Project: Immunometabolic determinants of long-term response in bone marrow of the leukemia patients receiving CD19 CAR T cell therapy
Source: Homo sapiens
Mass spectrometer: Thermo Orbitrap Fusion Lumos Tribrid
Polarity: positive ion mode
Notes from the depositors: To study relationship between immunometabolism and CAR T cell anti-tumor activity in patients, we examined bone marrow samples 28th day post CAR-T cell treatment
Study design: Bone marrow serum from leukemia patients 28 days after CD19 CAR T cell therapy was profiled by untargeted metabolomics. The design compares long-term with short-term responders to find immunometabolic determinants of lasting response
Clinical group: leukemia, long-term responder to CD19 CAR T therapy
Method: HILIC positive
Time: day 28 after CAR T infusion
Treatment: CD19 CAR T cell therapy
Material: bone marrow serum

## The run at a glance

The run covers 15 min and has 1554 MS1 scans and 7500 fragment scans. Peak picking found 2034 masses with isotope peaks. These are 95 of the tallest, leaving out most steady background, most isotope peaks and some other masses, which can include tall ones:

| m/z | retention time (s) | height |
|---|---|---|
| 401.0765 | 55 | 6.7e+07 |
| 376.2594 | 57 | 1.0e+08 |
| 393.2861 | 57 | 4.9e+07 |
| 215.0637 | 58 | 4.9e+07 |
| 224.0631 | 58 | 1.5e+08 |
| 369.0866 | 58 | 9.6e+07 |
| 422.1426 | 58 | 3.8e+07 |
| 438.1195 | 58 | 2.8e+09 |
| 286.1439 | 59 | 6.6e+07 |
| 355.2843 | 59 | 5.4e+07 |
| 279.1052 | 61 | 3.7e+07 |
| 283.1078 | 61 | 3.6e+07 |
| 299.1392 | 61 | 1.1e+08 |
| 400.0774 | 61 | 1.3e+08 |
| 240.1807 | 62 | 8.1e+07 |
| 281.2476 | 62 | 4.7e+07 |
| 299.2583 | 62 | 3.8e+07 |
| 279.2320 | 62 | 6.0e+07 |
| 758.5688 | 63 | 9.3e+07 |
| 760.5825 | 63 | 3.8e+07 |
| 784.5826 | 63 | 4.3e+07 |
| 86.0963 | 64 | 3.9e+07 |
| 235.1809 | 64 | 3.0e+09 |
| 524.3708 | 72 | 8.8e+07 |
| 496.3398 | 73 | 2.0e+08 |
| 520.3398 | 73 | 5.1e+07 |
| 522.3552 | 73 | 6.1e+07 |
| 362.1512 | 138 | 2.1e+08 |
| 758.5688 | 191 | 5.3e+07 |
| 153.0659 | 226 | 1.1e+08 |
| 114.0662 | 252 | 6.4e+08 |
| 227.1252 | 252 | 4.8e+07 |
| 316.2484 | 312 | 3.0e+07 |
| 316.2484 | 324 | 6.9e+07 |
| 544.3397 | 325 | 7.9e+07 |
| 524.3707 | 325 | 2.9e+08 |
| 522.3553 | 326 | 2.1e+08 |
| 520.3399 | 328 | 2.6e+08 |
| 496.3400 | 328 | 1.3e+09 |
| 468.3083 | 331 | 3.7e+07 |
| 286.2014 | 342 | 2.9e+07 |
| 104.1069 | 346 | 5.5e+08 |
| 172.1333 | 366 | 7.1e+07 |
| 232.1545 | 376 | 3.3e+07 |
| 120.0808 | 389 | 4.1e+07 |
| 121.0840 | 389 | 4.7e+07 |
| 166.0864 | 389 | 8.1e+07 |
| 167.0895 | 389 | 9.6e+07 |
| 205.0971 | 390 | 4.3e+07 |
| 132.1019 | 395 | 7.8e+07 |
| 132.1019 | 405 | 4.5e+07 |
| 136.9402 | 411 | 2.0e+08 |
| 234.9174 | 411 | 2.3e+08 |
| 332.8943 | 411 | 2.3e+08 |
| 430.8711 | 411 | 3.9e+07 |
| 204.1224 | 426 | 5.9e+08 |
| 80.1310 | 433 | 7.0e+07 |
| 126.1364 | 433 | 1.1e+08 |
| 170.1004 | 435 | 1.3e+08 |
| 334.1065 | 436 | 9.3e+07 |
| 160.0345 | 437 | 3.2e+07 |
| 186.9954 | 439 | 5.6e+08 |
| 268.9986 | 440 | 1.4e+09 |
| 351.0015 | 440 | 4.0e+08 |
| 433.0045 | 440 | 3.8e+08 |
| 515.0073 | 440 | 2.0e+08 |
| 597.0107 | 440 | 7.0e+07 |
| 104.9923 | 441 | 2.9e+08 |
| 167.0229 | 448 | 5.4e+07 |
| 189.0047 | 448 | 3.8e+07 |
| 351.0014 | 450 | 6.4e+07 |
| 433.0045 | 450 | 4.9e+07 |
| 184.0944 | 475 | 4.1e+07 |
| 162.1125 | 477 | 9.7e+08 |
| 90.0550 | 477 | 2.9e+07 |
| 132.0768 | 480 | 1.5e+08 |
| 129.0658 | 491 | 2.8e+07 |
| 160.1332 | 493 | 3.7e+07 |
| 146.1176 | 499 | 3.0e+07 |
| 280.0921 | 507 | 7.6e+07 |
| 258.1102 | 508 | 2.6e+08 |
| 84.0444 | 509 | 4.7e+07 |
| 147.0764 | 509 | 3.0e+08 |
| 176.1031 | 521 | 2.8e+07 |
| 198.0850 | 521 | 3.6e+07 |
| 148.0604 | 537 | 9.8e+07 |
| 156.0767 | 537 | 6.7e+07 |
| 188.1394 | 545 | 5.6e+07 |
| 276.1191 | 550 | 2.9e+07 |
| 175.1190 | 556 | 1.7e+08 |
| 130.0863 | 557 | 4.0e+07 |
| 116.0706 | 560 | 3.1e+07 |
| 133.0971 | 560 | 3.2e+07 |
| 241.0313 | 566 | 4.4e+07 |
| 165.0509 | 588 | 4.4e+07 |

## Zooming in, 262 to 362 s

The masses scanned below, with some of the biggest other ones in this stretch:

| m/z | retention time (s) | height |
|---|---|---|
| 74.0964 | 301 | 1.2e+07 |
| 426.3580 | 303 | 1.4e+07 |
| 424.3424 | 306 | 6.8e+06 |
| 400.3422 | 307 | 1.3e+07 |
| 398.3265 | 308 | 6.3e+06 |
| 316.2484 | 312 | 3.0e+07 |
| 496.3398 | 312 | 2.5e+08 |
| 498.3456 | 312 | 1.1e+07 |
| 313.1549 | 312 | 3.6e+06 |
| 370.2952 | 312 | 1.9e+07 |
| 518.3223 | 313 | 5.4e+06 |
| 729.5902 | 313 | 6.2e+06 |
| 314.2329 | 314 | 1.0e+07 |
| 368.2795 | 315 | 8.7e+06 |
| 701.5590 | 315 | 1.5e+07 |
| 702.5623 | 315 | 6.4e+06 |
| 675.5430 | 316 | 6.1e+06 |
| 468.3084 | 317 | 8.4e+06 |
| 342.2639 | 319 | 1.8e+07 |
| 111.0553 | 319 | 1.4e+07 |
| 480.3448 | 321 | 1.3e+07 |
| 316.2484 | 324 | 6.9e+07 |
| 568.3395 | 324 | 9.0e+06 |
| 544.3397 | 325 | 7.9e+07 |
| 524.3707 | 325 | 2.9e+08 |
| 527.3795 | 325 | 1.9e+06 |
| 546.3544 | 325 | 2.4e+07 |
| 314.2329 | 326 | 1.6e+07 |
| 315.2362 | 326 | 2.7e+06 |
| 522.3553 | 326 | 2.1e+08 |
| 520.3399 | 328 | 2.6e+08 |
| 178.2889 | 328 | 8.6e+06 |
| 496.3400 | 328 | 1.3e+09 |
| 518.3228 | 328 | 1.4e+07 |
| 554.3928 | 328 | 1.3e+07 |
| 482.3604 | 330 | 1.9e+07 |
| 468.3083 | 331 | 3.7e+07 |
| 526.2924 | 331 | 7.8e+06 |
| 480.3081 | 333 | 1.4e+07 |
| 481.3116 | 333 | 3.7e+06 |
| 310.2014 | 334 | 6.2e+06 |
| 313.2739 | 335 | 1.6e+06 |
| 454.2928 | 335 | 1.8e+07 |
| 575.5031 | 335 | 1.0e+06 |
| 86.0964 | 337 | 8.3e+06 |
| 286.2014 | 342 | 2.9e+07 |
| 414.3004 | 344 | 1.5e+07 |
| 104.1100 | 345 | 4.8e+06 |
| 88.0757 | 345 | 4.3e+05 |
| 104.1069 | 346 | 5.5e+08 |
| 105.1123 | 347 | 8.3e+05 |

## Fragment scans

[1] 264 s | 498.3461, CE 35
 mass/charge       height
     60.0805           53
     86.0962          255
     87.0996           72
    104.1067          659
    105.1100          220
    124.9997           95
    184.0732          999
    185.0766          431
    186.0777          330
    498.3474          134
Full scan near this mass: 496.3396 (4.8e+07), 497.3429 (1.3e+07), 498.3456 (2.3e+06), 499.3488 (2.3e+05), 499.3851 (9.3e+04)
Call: Best ion formula, uncertain: C24H51NO7P+. What was isolated is the M+2 isotope of that ion. (p = 0.63)

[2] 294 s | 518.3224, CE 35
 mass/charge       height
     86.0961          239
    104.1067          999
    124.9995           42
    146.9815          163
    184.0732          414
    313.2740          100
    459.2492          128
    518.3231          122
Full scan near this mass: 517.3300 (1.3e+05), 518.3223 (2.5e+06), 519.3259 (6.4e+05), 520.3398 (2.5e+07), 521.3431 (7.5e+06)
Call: C24H50NO7P, [M+Na]+: LPC 16:0 or an isomer (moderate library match). The spectrum gives chain length, not branching or attachment site. Belongs to lysophosphatidylcholine.
Peaks: 86.0961 C5H12N+; 104.1067 C5H14NO+; 146.9815 C2H5NaO4P+; 518.3231 C24H50NNaO7P+ (precursor)

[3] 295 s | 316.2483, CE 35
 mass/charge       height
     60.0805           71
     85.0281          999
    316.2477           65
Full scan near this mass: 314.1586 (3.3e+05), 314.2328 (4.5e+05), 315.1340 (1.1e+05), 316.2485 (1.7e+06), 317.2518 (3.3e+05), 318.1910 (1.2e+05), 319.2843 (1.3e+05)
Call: C17H33NO4, seen as [M+H]+: CAR 10:0. Compound class: acylcarnitine.
Peaks: 60.0805 C3H10N+; 85.0281 C4H5O2+; 316.2477 C17H34NO4+ (precursor)

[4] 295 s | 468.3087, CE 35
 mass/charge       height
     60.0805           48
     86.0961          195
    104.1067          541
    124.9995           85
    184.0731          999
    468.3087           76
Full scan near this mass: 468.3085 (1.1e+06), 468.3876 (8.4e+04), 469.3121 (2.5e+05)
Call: Fragments are those of a lysophosphatidylcholine. Mass fits LPC 14:0, C22H46NO7P, as [M+H]+.
Peaks: 60.0805 C3H10N+; 86.0961 C5H12N+; 104.1067 C5H14NO+; 124.9995 C2H6O4P+; 184.0731 C5H15NO4P+; 468.3087 C22H47NO7P+ (precursor)

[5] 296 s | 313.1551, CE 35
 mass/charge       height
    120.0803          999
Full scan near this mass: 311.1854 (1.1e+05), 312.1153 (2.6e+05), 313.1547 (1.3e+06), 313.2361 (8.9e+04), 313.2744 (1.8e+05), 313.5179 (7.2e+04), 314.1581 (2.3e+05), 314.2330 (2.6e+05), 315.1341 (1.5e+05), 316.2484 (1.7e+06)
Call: [M+H]+ of C18H20N2O3: Phe-Phe, NC(Cc1ccccc1)C(=O)NC(Cc1ccccc1)C(=O)O, or an isomer much like it. (p = 0.96). Class: Carboxylic acids and derivatives.
Peaks: 120.0803 C8H10N+

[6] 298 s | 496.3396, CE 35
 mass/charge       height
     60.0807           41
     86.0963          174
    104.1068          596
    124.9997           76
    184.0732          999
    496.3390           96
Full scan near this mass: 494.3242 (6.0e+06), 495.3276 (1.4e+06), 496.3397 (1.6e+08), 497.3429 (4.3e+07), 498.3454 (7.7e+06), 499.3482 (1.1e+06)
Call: Comes out with scan 2, and together they fit one molecule, C24H50NO7P, as [M+Na]+ there and [M+H]+ here. lysophosphatidylcholine; LPC 16:0; C24H50NO7P; [M+H]+.
Peaks: 60.0807 C3H10N+; 86.0963 C5H12N+; 104.1068 C5H14NO+; 124.9997 C2H6O4P+; 184.0732 C5H15NO4P+; 496.3390 C24H51NO7P+ (precursor)

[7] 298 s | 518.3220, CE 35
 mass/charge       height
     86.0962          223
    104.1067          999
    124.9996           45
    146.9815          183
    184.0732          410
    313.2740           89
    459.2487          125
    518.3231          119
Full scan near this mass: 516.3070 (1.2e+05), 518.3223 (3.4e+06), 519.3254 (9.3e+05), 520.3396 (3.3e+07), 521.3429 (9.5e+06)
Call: Elutes with scan 6, and the two masses fit one molecule, C24H50NO7P, as [M+H]+ there and [M+Na]+ here. [M+Na]+ of C24H50NO7P. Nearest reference: LPC 16:0; the fit is partial. The spectrum gives chain length, not branching or attachment site. Class: lysophosphatidylcholine.
Peaks: 86.0962 C5H12N+; 104.1067 C5H14NO+; 146.9815 C2H5NaO4P+; 518.3231 C24H50NNaO7P+ (precursor)

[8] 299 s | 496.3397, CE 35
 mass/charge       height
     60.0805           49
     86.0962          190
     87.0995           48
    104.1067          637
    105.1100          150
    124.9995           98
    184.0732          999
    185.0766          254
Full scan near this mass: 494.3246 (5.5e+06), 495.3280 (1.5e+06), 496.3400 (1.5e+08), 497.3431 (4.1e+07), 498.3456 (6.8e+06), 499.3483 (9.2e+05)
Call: Elutes with scan 2, and together they fit one molecule, C24H50NO7P, as [M+Na]+ there and [M+H]+ here. Fragments are those of a lysophosphatidylcholine. Mass fits LPC 16:0, C24H50NO7P, as [M+H]+. The spectrum gives chain length, not branching or attachment site.
Peaks: 60.0805 C3H10N+; 86.0962 C5H12N+; 104.1067 C5H14NO+; 124.9995 C2H6O4P+; 184.0732 C5H15NO4P+

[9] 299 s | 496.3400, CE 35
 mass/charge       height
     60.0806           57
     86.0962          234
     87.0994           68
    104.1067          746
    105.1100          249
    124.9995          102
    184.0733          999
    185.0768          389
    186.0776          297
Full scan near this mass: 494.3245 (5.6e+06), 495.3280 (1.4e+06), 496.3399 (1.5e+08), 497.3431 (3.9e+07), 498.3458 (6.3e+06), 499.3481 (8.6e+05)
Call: Elutes with scan 2, and the two masses fit one molecule, C24H50NO7P, as [M+Na]+ there and [M+H]+ here. lysophosphatidylcholine; LPC 16:0; C24H50NO7P; [M+H]+. Branching and the place of the chain on the backbone are not determined.
Peaks: 60.0806 C3H10N+; 86.0962 C5H12N+; 104.1067 C5H14NO+; 124.9995 C2H6O4P+; 184.0733 C5H15NO4P+

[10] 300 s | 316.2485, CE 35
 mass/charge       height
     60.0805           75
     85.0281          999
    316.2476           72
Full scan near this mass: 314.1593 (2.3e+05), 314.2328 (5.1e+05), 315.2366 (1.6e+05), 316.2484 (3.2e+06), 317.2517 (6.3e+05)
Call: C17H33NO4, seen as [M+H]+: CAR 10:0. The spectrum gives chain length, not branching or attachment site. Belongs to acylcarnitine.
Peaks: 60.0805 C3H10N+; 85.0281 C4H5O2+; 316.2476 C17H34NO4+ (precursor)

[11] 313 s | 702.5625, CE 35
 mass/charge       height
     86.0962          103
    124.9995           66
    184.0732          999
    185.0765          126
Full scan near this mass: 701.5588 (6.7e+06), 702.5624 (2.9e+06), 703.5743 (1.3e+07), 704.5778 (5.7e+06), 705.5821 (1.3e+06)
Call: Lipid SM 34:2;O2 (C39H77N2O6P, [M+H]+); chains and positions are not fixed. What was isolated is the M+1 isotope of that ion. (p = 0.91)

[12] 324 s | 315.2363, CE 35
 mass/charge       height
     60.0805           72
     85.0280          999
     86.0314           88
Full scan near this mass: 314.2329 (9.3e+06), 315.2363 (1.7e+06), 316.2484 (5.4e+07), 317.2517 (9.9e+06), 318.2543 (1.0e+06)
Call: Ion formula C17H32NO4+; adduct and structure open. (p = 0.95) Class: Fatty Acyls. What was isolated is the M+1 isotope of that ion.

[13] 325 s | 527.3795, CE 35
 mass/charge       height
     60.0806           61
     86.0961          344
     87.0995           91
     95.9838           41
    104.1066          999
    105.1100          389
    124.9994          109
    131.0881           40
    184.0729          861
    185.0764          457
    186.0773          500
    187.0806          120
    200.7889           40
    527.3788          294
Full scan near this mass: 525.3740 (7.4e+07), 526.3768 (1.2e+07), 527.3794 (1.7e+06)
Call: Low-mass fragments fit 104.1066 C5H14NO+, 86.0961 C5H12N+, 60.0806 C3H10N+. Formula: undetermined. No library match.

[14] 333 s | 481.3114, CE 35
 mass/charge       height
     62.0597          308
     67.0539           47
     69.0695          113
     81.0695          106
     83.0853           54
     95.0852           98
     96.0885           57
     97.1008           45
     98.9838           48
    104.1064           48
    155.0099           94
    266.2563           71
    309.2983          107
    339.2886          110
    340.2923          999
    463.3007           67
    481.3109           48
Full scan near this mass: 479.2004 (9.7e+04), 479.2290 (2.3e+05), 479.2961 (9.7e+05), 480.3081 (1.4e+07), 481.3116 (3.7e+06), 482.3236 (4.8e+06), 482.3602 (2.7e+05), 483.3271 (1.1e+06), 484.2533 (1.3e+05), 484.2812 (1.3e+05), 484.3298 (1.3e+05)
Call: Ion formula C23H47NO7P+; adduct and structure open. What was isolated is the M+1 isotope of that ion.

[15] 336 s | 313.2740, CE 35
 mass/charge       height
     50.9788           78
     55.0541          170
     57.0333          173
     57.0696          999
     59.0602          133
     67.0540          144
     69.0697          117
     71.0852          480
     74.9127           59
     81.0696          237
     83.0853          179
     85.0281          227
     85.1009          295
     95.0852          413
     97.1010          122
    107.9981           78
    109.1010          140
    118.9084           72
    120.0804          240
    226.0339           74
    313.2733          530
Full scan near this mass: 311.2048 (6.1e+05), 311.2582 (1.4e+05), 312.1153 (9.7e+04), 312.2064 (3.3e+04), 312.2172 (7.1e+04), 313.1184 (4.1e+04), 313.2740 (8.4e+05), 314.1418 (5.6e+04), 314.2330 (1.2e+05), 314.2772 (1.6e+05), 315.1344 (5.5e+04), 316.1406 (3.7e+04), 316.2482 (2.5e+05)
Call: Ranked ion formulas (unconfirmed): C19H37O3+, score 0.77. Under C19H37O3+: peaks explained: 109.1010 C8H13+, 97.1010 C7H13+, 95.0852 C7H11+, 85.1009 C6H13+, 85.0281 C4H5O2+, 83.0853 C6H11+, 81.0696 C6H9+, 71.0852 C5H11+, 69.0697 C5H9+, 67.0540 C5H7+, 57.0696 C4H9+, 57.0333 C3H5O+, 55.0541 C4H7+. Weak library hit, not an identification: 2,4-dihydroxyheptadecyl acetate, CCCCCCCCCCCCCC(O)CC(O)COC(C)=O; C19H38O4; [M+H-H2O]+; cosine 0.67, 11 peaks.

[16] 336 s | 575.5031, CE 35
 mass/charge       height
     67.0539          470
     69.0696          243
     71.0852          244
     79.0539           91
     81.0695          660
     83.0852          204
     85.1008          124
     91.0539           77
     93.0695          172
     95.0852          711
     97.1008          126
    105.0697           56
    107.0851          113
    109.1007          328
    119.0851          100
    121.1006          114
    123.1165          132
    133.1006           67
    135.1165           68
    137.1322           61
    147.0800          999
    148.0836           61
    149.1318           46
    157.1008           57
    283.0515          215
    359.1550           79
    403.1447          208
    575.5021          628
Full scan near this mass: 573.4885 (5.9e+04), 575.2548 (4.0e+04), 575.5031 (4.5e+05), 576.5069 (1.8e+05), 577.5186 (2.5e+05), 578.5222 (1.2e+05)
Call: Best ion formula, uncertain: C37H67O4+. (p = 0.52).
Peaks: 67.0539 C5H7+; 69.0696 C5H9+; 71.0852 C5H11+; 79.0539 C6H7+; 81.0695 C6H9+; 83.0852 C6H11+; 85.1008 C6H13+; 91.0539 C7H7+; 93.0695 C7H9+; 95.0852 C7H11+; 97.1008 C7H13+; 105.0697 C8H9+; 107.0851 C8H11+; 109.1007 C8H13+; 119.0851 C9H11+; 121.1006 C9H13+; 123.1165 C9H15+; 133.1006 C10H13+; 135.1165 C10H15+; 137.1322 C10H17+; 147.0800 C10H11O+; 149.1318 C11H17+; 157.1008 C12H13+; 575.5021 C37H67O4+ (precursor)

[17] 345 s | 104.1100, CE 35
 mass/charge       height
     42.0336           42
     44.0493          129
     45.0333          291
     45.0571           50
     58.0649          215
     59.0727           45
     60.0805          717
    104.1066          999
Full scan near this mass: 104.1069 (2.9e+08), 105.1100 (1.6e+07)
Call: Formula: undetermined. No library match. The spectrum may be mixed.

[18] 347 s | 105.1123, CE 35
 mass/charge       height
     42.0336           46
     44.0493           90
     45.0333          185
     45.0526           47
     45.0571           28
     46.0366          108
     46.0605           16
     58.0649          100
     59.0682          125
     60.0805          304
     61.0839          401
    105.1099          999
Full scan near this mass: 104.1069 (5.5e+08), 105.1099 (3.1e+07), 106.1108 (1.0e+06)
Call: Low-mass fragments fit 60.0805 C3H10N+, 58.0649 C3H8N+, 44.0493 C2H6N+. Formula: undetermined. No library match.

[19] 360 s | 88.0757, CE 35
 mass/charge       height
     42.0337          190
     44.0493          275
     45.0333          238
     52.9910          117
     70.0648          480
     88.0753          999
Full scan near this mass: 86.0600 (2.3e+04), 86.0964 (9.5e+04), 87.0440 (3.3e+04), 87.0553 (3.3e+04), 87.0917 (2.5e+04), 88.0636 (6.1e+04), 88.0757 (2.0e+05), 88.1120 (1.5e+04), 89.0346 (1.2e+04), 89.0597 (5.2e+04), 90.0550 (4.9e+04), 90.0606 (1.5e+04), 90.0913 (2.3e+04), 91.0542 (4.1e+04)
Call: Ion formula C4H10NO+; adduct and structure open. (p = 1.00).
Peaks: 42.0337 C2H4N+; 44.0493 C2H6N+; 45.0333 C2H5O+; 70.0648 C4H8N+; 88.0753 C4H10NO+ (precursor)

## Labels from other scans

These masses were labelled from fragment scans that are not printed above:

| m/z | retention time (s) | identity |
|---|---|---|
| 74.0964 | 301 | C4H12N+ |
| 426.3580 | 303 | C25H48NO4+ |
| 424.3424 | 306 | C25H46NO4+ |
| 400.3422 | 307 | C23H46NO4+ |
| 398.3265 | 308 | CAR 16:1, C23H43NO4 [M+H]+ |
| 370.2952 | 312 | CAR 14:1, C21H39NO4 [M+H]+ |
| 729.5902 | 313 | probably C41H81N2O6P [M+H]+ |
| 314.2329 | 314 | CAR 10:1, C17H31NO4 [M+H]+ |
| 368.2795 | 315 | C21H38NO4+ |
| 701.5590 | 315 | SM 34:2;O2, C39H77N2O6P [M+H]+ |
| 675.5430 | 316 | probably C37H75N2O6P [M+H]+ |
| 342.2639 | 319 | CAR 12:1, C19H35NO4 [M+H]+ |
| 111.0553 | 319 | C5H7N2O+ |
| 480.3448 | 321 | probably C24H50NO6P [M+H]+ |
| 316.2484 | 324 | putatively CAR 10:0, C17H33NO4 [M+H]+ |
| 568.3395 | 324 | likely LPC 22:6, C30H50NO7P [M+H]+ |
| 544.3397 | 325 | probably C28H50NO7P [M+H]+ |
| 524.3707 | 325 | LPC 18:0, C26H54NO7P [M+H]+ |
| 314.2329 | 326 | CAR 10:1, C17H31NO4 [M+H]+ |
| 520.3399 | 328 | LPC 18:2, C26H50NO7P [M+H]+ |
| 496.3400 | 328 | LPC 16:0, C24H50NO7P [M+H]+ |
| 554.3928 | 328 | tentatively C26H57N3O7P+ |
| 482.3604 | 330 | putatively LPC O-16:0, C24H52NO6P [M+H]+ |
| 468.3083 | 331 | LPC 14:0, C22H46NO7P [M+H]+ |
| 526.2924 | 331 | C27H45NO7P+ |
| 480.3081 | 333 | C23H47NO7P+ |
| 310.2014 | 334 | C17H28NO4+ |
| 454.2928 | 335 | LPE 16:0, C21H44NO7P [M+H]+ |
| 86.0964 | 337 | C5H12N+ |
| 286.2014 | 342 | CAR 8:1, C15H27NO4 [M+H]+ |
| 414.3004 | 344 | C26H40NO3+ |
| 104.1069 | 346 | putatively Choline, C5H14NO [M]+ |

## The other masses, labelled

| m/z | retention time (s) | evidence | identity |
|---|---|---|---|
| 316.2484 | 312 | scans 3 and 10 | putatively CAR 10:0, C17H33NO4 [M+H]+ |
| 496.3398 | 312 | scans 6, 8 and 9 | LPC 16:0, C24H50NO7P [M+H]+ |
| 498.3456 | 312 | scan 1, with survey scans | probably an isotope peak of 496.3398 |
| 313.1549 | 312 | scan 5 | Phe-Phe or an isomer, C18H20N2O3 [M+H]+ |
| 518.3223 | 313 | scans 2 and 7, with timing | probably [M+Na]+ of the molecule that gives 496.3398 (LPC 16:0) |
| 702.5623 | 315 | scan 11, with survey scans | probably an isotope peak of 701.5590 |
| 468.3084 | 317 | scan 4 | LPC 14:0, C22H46NO7P [M+H]+ |
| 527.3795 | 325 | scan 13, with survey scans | probably an isotope peak of 524.3707 |
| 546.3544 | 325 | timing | probably [M+Na]+ of the molecule that gives 524.3707 (LPC 18:0) |
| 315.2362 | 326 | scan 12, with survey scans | probably an isotope peak of 314.2329 |
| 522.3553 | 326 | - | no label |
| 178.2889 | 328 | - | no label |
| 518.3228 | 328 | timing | probably [M+Na]+ of the molecule that gives 496.3400 (LPC 16:0) |
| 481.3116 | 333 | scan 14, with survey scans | probably an isotope peak of 480.3081 |
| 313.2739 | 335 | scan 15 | no label |
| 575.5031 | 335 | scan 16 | tentatively C37H67O4+ |
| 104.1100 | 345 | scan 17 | no label |
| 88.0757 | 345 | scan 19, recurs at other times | C4H10NO+ (perhaps background, or a peak's tail) |
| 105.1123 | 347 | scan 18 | no label |

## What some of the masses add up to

- At 312 s, 2 masses probably come from one molecule, LPC 16:0 (C24H50NO7P): 496.3398 [M+H]+ and 518.3223 [M+Na]+.
- At 325 s, 2 masses probably come from one molecule, LPC 18:0 (C26H54NO7P): 524.3707 [M+H]+ and 546.3544 [M+Na]+.
- At 328 s, 2 masses probably come from one molecule, LPC 16:0 (C24H50NO7P): 496.3400 [M+H]+ and 518.3228 [M+Na]+.